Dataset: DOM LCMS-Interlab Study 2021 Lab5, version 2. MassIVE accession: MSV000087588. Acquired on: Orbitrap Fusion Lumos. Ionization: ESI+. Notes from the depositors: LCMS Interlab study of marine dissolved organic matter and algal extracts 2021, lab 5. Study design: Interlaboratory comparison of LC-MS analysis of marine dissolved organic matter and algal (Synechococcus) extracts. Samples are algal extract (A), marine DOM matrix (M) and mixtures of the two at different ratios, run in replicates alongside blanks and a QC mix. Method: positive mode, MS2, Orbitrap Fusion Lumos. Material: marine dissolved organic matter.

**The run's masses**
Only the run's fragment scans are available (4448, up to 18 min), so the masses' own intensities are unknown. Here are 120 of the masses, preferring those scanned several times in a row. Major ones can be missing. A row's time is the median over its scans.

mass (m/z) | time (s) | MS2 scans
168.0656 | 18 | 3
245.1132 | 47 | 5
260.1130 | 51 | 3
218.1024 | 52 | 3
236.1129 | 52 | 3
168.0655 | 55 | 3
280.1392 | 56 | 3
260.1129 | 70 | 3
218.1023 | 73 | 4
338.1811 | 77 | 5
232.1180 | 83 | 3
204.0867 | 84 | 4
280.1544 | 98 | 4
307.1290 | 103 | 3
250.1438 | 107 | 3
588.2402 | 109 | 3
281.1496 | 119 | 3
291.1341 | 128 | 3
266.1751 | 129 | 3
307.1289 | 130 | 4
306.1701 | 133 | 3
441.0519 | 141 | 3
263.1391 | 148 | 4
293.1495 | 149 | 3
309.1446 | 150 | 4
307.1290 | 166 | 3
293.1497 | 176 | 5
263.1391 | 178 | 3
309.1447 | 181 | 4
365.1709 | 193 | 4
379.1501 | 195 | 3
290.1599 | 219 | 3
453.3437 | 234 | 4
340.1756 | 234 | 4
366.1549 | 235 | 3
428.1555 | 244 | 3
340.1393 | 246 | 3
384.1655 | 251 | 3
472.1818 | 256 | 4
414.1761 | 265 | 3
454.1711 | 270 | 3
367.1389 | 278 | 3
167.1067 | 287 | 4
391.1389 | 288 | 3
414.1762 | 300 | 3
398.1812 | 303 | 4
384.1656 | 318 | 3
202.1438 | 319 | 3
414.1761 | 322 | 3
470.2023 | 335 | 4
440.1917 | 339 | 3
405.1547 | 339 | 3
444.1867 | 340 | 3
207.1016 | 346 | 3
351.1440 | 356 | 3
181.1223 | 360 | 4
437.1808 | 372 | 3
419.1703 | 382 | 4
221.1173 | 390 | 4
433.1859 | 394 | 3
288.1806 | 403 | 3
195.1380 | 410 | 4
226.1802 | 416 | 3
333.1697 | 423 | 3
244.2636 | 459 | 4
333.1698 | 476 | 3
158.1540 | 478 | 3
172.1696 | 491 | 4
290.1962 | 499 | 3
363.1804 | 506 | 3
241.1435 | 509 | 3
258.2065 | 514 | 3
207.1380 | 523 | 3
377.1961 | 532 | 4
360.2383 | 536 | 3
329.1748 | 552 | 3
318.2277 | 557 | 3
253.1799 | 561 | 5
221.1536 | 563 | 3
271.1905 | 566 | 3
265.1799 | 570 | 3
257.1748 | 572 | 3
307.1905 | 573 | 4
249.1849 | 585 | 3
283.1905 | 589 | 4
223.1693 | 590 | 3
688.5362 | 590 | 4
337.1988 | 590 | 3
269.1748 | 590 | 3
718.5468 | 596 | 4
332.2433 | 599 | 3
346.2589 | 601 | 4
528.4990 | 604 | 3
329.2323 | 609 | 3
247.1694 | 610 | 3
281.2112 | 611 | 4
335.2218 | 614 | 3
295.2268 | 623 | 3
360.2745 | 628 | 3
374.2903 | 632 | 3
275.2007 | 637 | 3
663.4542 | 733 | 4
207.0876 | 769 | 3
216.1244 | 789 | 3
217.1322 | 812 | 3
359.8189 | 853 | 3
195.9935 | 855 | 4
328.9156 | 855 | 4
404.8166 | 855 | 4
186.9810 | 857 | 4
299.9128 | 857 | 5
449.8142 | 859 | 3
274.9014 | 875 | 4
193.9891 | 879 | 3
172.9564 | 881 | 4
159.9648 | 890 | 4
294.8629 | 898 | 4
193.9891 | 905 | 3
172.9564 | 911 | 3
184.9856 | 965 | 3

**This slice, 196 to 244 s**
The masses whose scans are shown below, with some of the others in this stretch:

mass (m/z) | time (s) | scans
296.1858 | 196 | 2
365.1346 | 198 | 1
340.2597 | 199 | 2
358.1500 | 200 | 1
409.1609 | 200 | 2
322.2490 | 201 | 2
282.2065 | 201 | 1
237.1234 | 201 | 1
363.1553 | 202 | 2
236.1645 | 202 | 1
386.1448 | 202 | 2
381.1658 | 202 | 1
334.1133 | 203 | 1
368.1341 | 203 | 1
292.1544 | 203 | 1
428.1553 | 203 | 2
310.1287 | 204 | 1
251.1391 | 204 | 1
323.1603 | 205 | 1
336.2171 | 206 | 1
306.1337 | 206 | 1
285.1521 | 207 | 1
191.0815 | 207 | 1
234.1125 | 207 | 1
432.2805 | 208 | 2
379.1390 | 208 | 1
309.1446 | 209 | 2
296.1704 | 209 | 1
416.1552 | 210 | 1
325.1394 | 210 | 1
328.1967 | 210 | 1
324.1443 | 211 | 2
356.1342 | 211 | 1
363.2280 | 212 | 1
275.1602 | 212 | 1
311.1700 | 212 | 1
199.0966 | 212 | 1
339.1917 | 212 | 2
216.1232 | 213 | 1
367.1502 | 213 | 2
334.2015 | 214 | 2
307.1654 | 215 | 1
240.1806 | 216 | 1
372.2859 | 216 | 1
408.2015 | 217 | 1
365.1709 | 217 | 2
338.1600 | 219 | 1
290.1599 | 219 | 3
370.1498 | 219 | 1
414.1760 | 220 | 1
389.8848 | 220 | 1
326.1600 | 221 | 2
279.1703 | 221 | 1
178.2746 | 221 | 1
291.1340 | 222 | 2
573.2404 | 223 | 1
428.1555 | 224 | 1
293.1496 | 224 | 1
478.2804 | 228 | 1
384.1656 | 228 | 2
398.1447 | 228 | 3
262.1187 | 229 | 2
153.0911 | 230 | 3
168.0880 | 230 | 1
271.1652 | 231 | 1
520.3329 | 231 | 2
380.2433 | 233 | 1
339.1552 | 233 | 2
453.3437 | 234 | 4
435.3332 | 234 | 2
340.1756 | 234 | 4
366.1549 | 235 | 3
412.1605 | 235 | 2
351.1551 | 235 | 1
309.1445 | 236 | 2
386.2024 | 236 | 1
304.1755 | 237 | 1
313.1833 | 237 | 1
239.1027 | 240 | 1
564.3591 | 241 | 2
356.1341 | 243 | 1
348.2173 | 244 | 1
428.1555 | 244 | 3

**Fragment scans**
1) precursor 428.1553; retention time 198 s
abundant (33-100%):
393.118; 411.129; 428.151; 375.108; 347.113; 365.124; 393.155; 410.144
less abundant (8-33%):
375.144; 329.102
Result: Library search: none. No confident formula. Losses from the precursor: NH3 to 411.129, H2O to 410.144, H2O + NH3 to 393.118.

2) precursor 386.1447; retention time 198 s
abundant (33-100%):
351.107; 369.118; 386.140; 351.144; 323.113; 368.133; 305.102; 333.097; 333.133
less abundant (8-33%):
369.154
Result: The ion is C17H24NO9+. Confidence 1.00.
Peaks:
  386.140 = precursor
  369.118 = C17H21O9+
  368.133 = C17H22NO8+
  351.107 = C17H19O8+
  333.097 = C17H17O7+
  323.113 = C16H19O7+
  305.102 = C16H17O6+

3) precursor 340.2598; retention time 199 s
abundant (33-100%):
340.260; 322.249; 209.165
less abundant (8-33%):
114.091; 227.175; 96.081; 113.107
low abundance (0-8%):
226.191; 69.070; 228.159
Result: Likely O=C1CCCCCNC(=O)CCCCCNC(=O)CCCCCN1 (C18H33N3O3, [M+H]+). Confidence 0.75.
Peaks:
  340.260 = precursor
  322.249 = C18H32N3O2+
  227.175 = C12H23N2O2+
  226.191 = C12H24N3O+
  209.165 = C12H21N2O+
  114.091 = C6H12NO+
  113.107 = C6H13N2+
  96.081 = C6H10N+
  69.070 = C5H9+
Structure candidates for C18H33N3O3 [M+H]+, most likely first:
  O=C1CCCCCNC(=O)CCCCCNC(=O)CCCCCN1 0.75
  other 0.25

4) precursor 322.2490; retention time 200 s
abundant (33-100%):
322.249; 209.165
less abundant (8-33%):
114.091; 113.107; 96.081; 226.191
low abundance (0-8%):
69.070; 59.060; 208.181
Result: Elutes with scan 3, and the two masses fit one molecule, C18H33N3O3, as [M+H]+ there and [M+H-H2O]+ here. That would make the ion C18H32N3O2+.
Peaks:
  322.249 = precursor
  226.191 = C12H24N3O+
  209.165 = C12H21N2O+
  114.091 = C6H12NO+
  113.107 = C6H13N2+
  96.081 = C6H10N+
  69.070 = C5H9+

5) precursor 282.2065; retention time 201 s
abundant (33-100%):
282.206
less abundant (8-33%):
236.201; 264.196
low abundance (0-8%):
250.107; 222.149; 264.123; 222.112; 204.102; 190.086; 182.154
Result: The ion is C16H28NO3+. Confidence 0.94.
Peaks:
  282.206 = precursor
  264.196 = C16H26NO2+
  236.201 = C15H26NO+
  222.149 = C13H20NO2+
  182.154 = C11H20NO+

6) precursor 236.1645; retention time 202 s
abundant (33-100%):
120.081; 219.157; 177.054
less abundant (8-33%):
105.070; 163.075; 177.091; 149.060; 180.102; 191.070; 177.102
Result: The ion is C14H22NO2+. Confidence 0.97.
Peaks:
  180.102 = C10H14NO2+
  177.091 = C11H13O2+
  163.075 = C10H11O2+
  149.060 = C9H9O2+
  120.081 = C8H10N+
  105.070 = C8H9+

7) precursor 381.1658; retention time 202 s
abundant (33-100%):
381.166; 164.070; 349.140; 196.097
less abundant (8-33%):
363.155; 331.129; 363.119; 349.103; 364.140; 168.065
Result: The ion is C18H25N2O7+. Confidence 0.99.
Peaks:
  381.166 = precursor
  363.155 = C18H23N2O6+
  349.140 = C17H21N2O6+
  331.129 = C17H19N2O5+
  196.097 = C10H14NO3+
  168.065 = C8H10NO3+
  164.070 = C9H10NO2+

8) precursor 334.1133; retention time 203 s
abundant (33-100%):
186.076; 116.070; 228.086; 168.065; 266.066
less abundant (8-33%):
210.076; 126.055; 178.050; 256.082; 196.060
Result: Tentative composition C13H20NO9+. Confidence 0.88.
Peaks:
  266.066 = C12H12NO6+
  256.082 = C11H14NO6+
  228.086 = C10H14NO5+
  210.076 = C10H12NO4+
  196.060 = C9H10NO4+
  186.076 = C8H12NO4+
  178.050 = C9H8NO3+
  168.065 = C8H10NO3+
  126.055 = C6H8NO2+
  116.070 = C5H10NO2+

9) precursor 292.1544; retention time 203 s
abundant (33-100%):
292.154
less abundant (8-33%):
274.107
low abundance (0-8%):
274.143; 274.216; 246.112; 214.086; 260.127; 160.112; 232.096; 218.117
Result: The ion is C16H22NO4+. Confidence 0.97.
Peaks:
  292.154 = precursor
  274.143 = C16H20NO3+
  260.127 = C15H18NO3+
  246.112 = C14H16NO3+
  232.096 = C13H14NO3+
  218.117 = C13H16NO2+
  214.086 = C13H12NO2+
  160.112 = C11H14N+

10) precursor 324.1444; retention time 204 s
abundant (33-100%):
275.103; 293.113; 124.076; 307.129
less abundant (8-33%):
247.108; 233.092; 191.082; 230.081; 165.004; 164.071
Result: Tentative composition C16H22NO6+. This scan alone may not settle the call. Some main peaks are unassigned, so the spectrum may be mixed.

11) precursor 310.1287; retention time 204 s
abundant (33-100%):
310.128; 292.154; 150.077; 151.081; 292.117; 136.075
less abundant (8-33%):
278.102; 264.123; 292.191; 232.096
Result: Tentative composition C15H20NO6+.

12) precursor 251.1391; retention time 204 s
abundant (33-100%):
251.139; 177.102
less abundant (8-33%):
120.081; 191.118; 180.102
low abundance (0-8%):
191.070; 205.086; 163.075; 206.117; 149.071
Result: Ion C13H19N2O3+, likely [M+H]+ of C13H18N2O3; structure open. Confidence 0.98.
Peaks:
  251.139 = precursor
  206.117 = C12H16NO2+
  205.086 = C12H13O3+
  191.118 = C11H15N2O+
  191.070 = C11H11O3+
  180.102 = C10H14NO2+
  177.102 = C10H13N2O+
  163.075 = C10H11O2+
  149.071 = C8H9N2O+
  120.081 = C8H10N+
Structure candidates for C13H18N2O3 [M+H]+, most likely first:
  COC(=O)C(Cc1ccccc1)NC(=O)C(C)N 0.22
  other 0.78

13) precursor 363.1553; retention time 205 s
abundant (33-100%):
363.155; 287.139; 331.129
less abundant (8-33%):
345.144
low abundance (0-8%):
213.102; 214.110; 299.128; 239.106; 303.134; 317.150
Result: The ion is C18H23N2O6+. Confidence 0.99.
Peaks:
  363.155 = precursor
  345.144 = C18H21N2O5+
  331.129 = C17H19N2O5+
  303.134 = C16H19N2O4+
  287.139 = C16H19N2O3+
  239.106 = C16H15O2+
  213.102 = C13H13N2O+

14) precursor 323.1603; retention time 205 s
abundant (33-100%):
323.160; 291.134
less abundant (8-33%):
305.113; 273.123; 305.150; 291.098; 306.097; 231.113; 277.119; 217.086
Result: The ion is C16H23N2O5+. Confidence 0.99.
Peaks:
  323.160 = precursor
  305.150 = C16H21N2O4+
  291.134 = C15H19N2O4+
  273.123 = C15H17N2O3+
  231.113 = C13H15N2O2+
  217.086 = C13H13O3+

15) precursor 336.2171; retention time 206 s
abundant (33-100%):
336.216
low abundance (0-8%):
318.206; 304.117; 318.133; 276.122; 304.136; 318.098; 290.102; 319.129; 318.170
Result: Tentative composition C19H30NO4+.

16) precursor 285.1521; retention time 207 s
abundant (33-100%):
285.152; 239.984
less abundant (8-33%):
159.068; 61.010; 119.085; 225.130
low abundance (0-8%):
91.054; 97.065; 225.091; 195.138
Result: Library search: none. No confident formula. Losses from the precursor: C2H4O2 to 225.130. Fragments with one fitting formula: 119.085 C9H11+, 97.065 C6H9O+, 91.054 C7H7+.

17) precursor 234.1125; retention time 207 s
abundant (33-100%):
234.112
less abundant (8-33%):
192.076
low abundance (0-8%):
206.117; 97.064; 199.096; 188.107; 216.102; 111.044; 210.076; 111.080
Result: Elutes with scan 12, and together they fit one molecule, C13H18N2O3, as [M+H]+ there and [M+H-NH3]+ here. So this ion is probably C13H16NO3+.
Peaks:
  234.112 = precursor
  216.102 = C13H14NO2+
  206.117 = C12H16NO2+
  188.107 = C12H14NO+
  111.080 = C7H11O+
  111.044 = C6H7O2+
  97.064 = C6H9O+

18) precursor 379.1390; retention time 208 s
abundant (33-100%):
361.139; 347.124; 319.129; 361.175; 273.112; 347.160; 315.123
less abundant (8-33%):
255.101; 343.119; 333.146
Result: Tentative composition C19H23O8+. The call may need more than this one scan. Confidence 0.68.
Peaks:
  315.123 = C18H19O5+
  273.112 = C16H17O4+
  255.101 = C16H15O3+

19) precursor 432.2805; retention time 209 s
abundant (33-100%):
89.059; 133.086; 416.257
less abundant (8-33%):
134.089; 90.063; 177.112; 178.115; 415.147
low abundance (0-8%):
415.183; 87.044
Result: Likely Nonaethylene glycol, OCCOCCOCCOCCOCCOCCOCCOCCOCCO (C18H38O10, [M+NH4]+). Confidence 0.84.
Peaks:
  177.112 = C8H17O4+
  133.086 = C6H13O3+
  89.059 = C4H9O2+
  87.044 = C4H7O2+
Structure candidates for C18H38O10 [M+NH4]+, most likely first:
  Nonaethylene glycol, OCCOCCOCCOCCOCCOCCOCCOCCOCCO 0.84
  other 0.16

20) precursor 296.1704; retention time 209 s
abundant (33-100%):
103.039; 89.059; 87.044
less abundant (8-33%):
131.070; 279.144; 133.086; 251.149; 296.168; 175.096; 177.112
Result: Tentatively 1,4,7,10,13,16-hexaoxacyclooctadecan-2-one, O=C1COCCOCCOCCOCCOCCO1 (C12H22O7, [M+NH4]+). Confidence 0.64.
Peaks:
  296.168 = precursor
  279.144 = C12H23O7+
  251.149 = C11H23O6+
  177.112 = C8H17O4+
  175.096 = C8H15O4+
  133.086 = C6H13O3+
  131.070 = C6H11O3+
  103.039 = C4H7O3+
  89.059 = C4H9O2+
  87.044 = C4H7O2+
Structure candidates for C12H22O7 [M+NH4]+, most likely first:
  1,4,7,10,13,16-hexaoxacyclooctadecan-2-one, O=C1COCCOCCOCCOCCOCCO1 0.64
  other 0.36

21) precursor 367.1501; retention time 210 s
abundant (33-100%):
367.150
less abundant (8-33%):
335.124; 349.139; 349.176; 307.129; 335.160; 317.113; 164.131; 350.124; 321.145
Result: Ion C17H23N2O7+, likely [M+H]+ of C17H22N2O7; structure open. This scan alone may not settle the call. Confidence 0.74.
Peaks:
  367.150 = precursor
  349.139 = C17H21N2O6+
  335.124 = C16H19N2O6+
  321.145 = C16H21N2O5+
  317.113 = C16H17N2O5+
  307.129 = C15H19N2O5+
  164.131 = C10H16N2+•

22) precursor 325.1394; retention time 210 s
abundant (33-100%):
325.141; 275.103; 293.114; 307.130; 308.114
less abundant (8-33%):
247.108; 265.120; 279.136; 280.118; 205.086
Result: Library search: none. No confident formula. Losses from the precursor: CH3NO to 280.118.

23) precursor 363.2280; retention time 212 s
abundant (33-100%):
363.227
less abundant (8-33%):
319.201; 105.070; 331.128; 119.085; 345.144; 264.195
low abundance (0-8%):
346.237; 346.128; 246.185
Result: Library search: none. No confident formula. Fragments with one fitting formula: 119.085 C9H11+, 105.070 C8H9+.

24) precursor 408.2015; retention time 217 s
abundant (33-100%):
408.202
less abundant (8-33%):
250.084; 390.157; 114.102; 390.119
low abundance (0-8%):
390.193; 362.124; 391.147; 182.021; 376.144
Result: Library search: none. No confident formula. Fragments with one fitting formula: 114.102 C5H12N3+.

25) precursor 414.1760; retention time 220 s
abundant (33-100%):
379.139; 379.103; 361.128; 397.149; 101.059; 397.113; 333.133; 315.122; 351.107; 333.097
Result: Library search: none. No confident formula. Losses from the precursor: NH3 to 397.149, H2O + NH3 to 379.139. Fragments with one fitting formula: 101.059 C5H9O2+.

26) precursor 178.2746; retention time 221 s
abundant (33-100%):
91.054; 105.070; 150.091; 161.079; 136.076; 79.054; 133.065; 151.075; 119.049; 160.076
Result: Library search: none. No confident formula.

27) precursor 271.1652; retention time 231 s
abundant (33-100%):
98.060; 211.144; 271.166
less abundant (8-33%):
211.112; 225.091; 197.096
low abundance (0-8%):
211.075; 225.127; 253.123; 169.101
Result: Tentative composition C13H23N2O4+. Confidence 0.82.
Peaks:
  271.166 = precursor
  211.144 = C11H19N2O2+
  98.060 = C5H8NO+

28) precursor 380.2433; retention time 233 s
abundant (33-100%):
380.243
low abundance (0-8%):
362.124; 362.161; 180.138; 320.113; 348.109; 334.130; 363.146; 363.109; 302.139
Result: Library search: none. No confident formula.

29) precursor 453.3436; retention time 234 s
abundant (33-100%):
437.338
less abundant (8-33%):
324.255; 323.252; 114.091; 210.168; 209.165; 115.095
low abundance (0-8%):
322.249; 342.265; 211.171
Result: The ion is C24H45N4O4+. This scan alone may not settle the call. Some main peaks are unassigned, so the spectrum may be mixed.

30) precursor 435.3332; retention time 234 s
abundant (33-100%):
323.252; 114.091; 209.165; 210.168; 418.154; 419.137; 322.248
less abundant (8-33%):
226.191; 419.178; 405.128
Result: Tentative composition C24H43N4O3+. This ion alone may not settle the call. Some main peaks are unassigned, so the spectrum may be mixed.

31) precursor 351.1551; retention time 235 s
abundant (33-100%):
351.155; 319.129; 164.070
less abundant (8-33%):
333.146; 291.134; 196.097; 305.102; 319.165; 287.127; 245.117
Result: Ion C17H23N2O6+, likely [M+H]+ of C17H22N2O6; structure open. Confidence 0.80.
Peaks:
  351.155 = precursor
  319.129 = C16H19N2O5+
  305.102 = C16H17O6+
  291.134 = C15H19N2O4+
  245.117 = C15H17O3+
  196.097 = C10H14NO3+
  164.070 = C9H10NO2+

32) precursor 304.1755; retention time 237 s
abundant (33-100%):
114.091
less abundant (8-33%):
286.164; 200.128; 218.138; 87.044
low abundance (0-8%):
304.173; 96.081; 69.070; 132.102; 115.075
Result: Ion C14H26NO6+, likely [M+H]+ of C14H25NO6; structure open. Confidence 0.99.
Peaks:
  304.173 = precursor
  286.164 = C14H24NO5+
  218.138 = C10H20NO4+
  200.128 = C10H18NO3+
  114.091 = C6H12NO+
  96.081 = C6H10N+
  87.044 = C4H7O2+
  69.070 = C5H9+

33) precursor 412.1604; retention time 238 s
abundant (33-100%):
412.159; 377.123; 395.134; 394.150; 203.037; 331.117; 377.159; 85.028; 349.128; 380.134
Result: The ion is C19H26NO9+. Confidence 0.98.
Peaks:
  412.159 = precursor
  395.134 = C19H23O9+
  394.150 = C19H24NO8+
  380.134 = C18H22NO8+
  377.123 = C19H21O8+
  349.128 = C18H21O7+
  331.117 = C18H19O6+
  85.028 = C4H5O2+

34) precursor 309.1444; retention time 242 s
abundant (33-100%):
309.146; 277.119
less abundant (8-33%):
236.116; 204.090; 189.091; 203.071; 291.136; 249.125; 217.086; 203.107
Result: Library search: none. No confident formula.

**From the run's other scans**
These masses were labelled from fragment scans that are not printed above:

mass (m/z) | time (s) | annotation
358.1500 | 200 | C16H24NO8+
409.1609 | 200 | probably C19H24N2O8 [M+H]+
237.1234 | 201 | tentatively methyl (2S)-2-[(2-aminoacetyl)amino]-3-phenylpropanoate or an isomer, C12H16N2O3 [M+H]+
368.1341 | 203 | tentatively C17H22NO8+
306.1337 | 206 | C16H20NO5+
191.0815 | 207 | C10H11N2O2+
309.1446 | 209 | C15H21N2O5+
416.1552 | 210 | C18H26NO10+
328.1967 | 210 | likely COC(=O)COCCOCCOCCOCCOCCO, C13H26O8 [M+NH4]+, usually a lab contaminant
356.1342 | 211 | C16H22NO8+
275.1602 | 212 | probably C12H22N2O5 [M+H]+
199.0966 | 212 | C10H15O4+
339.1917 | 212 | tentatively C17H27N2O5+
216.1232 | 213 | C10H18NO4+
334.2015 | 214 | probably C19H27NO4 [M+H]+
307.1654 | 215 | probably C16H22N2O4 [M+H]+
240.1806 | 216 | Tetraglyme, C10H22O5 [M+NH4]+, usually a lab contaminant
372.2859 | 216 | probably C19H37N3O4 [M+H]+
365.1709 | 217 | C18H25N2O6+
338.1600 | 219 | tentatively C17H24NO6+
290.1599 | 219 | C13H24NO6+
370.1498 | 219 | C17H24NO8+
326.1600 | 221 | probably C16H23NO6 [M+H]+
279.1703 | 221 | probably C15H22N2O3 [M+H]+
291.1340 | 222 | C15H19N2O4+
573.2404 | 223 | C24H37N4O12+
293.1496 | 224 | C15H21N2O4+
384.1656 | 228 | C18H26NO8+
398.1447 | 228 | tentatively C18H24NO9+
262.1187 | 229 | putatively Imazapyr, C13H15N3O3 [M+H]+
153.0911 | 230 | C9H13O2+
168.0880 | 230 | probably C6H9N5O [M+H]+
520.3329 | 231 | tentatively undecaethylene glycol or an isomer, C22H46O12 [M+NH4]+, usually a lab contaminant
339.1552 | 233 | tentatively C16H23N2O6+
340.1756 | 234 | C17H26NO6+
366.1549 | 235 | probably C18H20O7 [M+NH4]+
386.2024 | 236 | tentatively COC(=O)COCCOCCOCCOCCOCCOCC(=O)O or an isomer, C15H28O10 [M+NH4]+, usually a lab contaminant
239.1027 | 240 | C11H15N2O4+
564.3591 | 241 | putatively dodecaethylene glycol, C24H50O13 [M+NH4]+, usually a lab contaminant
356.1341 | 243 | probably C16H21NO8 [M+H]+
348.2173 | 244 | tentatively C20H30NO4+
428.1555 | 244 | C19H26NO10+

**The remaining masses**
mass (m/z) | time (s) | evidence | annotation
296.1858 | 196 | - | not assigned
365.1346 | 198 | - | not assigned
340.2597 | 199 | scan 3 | likely O=C1CCCCCNC(=O)CCCCCNC(=O)CCCCCN1, C18H33N3O3 [M+H]+, usually a lab contaminant
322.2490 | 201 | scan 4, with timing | probably [M+H-H2O]+ of the molecule that gives 340.2597 (likely O=C1CCCCCNC(=O)CCCCCNC(=O)CCCCCN1), usually a lab contaminant
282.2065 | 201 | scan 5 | C16H28NO3+
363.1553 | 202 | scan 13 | C18H23N2O6+
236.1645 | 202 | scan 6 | C14H22NO2+
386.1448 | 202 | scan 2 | C17H24NO9+
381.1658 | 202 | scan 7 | C18H25N2O7+
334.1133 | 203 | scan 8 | tentatively C13H20NO9+
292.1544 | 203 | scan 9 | C16H22NO4+
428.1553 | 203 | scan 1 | not assigned
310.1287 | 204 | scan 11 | tentatively C15H20NO6+
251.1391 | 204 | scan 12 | probably C13H18N2O3 [M+H]+
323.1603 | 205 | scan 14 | C16H23N2O5+
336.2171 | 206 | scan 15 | tentatively C19H30NO4+
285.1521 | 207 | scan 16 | not assigned
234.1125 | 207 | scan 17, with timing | probably [M+H-NH3]+ of the molecule that gives 251.1391 (C13H18N2O3)
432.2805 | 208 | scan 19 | likely Nonaethylene glycol, C18H38O10 [M+NH4]+, usually a lab contaminant
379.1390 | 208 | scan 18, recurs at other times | tentatively C19H23O8+ (perhaps background, or a peak's tail)
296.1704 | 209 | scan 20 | tentatively 1,4,7,10,13,16-hexaoxacyclooctadecan-2-one, C12H22O7 [M+NH4]+, usually a lab contaminant
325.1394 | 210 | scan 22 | not assigned
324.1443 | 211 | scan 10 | tentatively C16H22NO6+ (the spectrum may be mixed)
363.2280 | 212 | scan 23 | not assigned
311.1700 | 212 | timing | probably [M+H]+ of the molecule that gives 328.1967 (likely COC(=O)COCCOCCOCCOCCOCCO), usually a lab contaminant
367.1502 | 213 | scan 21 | probably C17H22N2O7 [M+H]+
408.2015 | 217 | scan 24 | not assigned
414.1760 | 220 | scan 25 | not assigned
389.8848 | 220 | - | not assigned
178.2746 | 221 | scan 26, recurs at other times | not assigned (perhaps background, or a peak's tail)
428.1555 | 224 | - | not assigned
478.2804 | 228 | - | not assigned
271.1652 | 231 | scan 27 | tentatively C13H23N2O4+
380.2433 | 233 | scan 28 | not assigned
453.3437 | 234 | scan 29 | probably C24H45N4O4+ (the spectrum may be mixed)
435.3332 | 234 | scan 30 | tentatively C24H43N4O3+ (the spectrum may be mixed)
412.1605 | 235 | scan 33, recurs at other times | C19H26NO9+ (perhaps background, or a peak's tail)
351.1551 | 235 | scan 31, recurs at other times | probably C17H22N2O6 [M+H]+ (perhaps background, or a peak's tail)
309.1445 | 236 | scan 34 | not assigned
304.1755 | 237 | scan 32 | probably C14H25NO6 [M+H]+
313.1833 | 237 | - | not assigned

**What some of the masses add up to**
- At 199 s, 2 masses probably come from one molecule, likely O=C1CCCCCNC(=O)CCCCCNC(=O)CCCCCN1 (C18H33N3O3), usually a lab contaminant: 340.2597 [M+H]+ and 322.2490 [M+H-H2O]+.
- At 204 s, 2 masses probably come from one molecule, C13H18N2O3: 251.1391 [M+H]+ and 234.1125 [M+H-NH3]+.
- At 210 s, 2 masses probably come from one molecule, likely COC(=O)COCCOCCOCCOCCOCCO (C13H26O8), usually a lab contaminant: 328.1967 [M+NH4]+ and 311.1700 [M+H]+.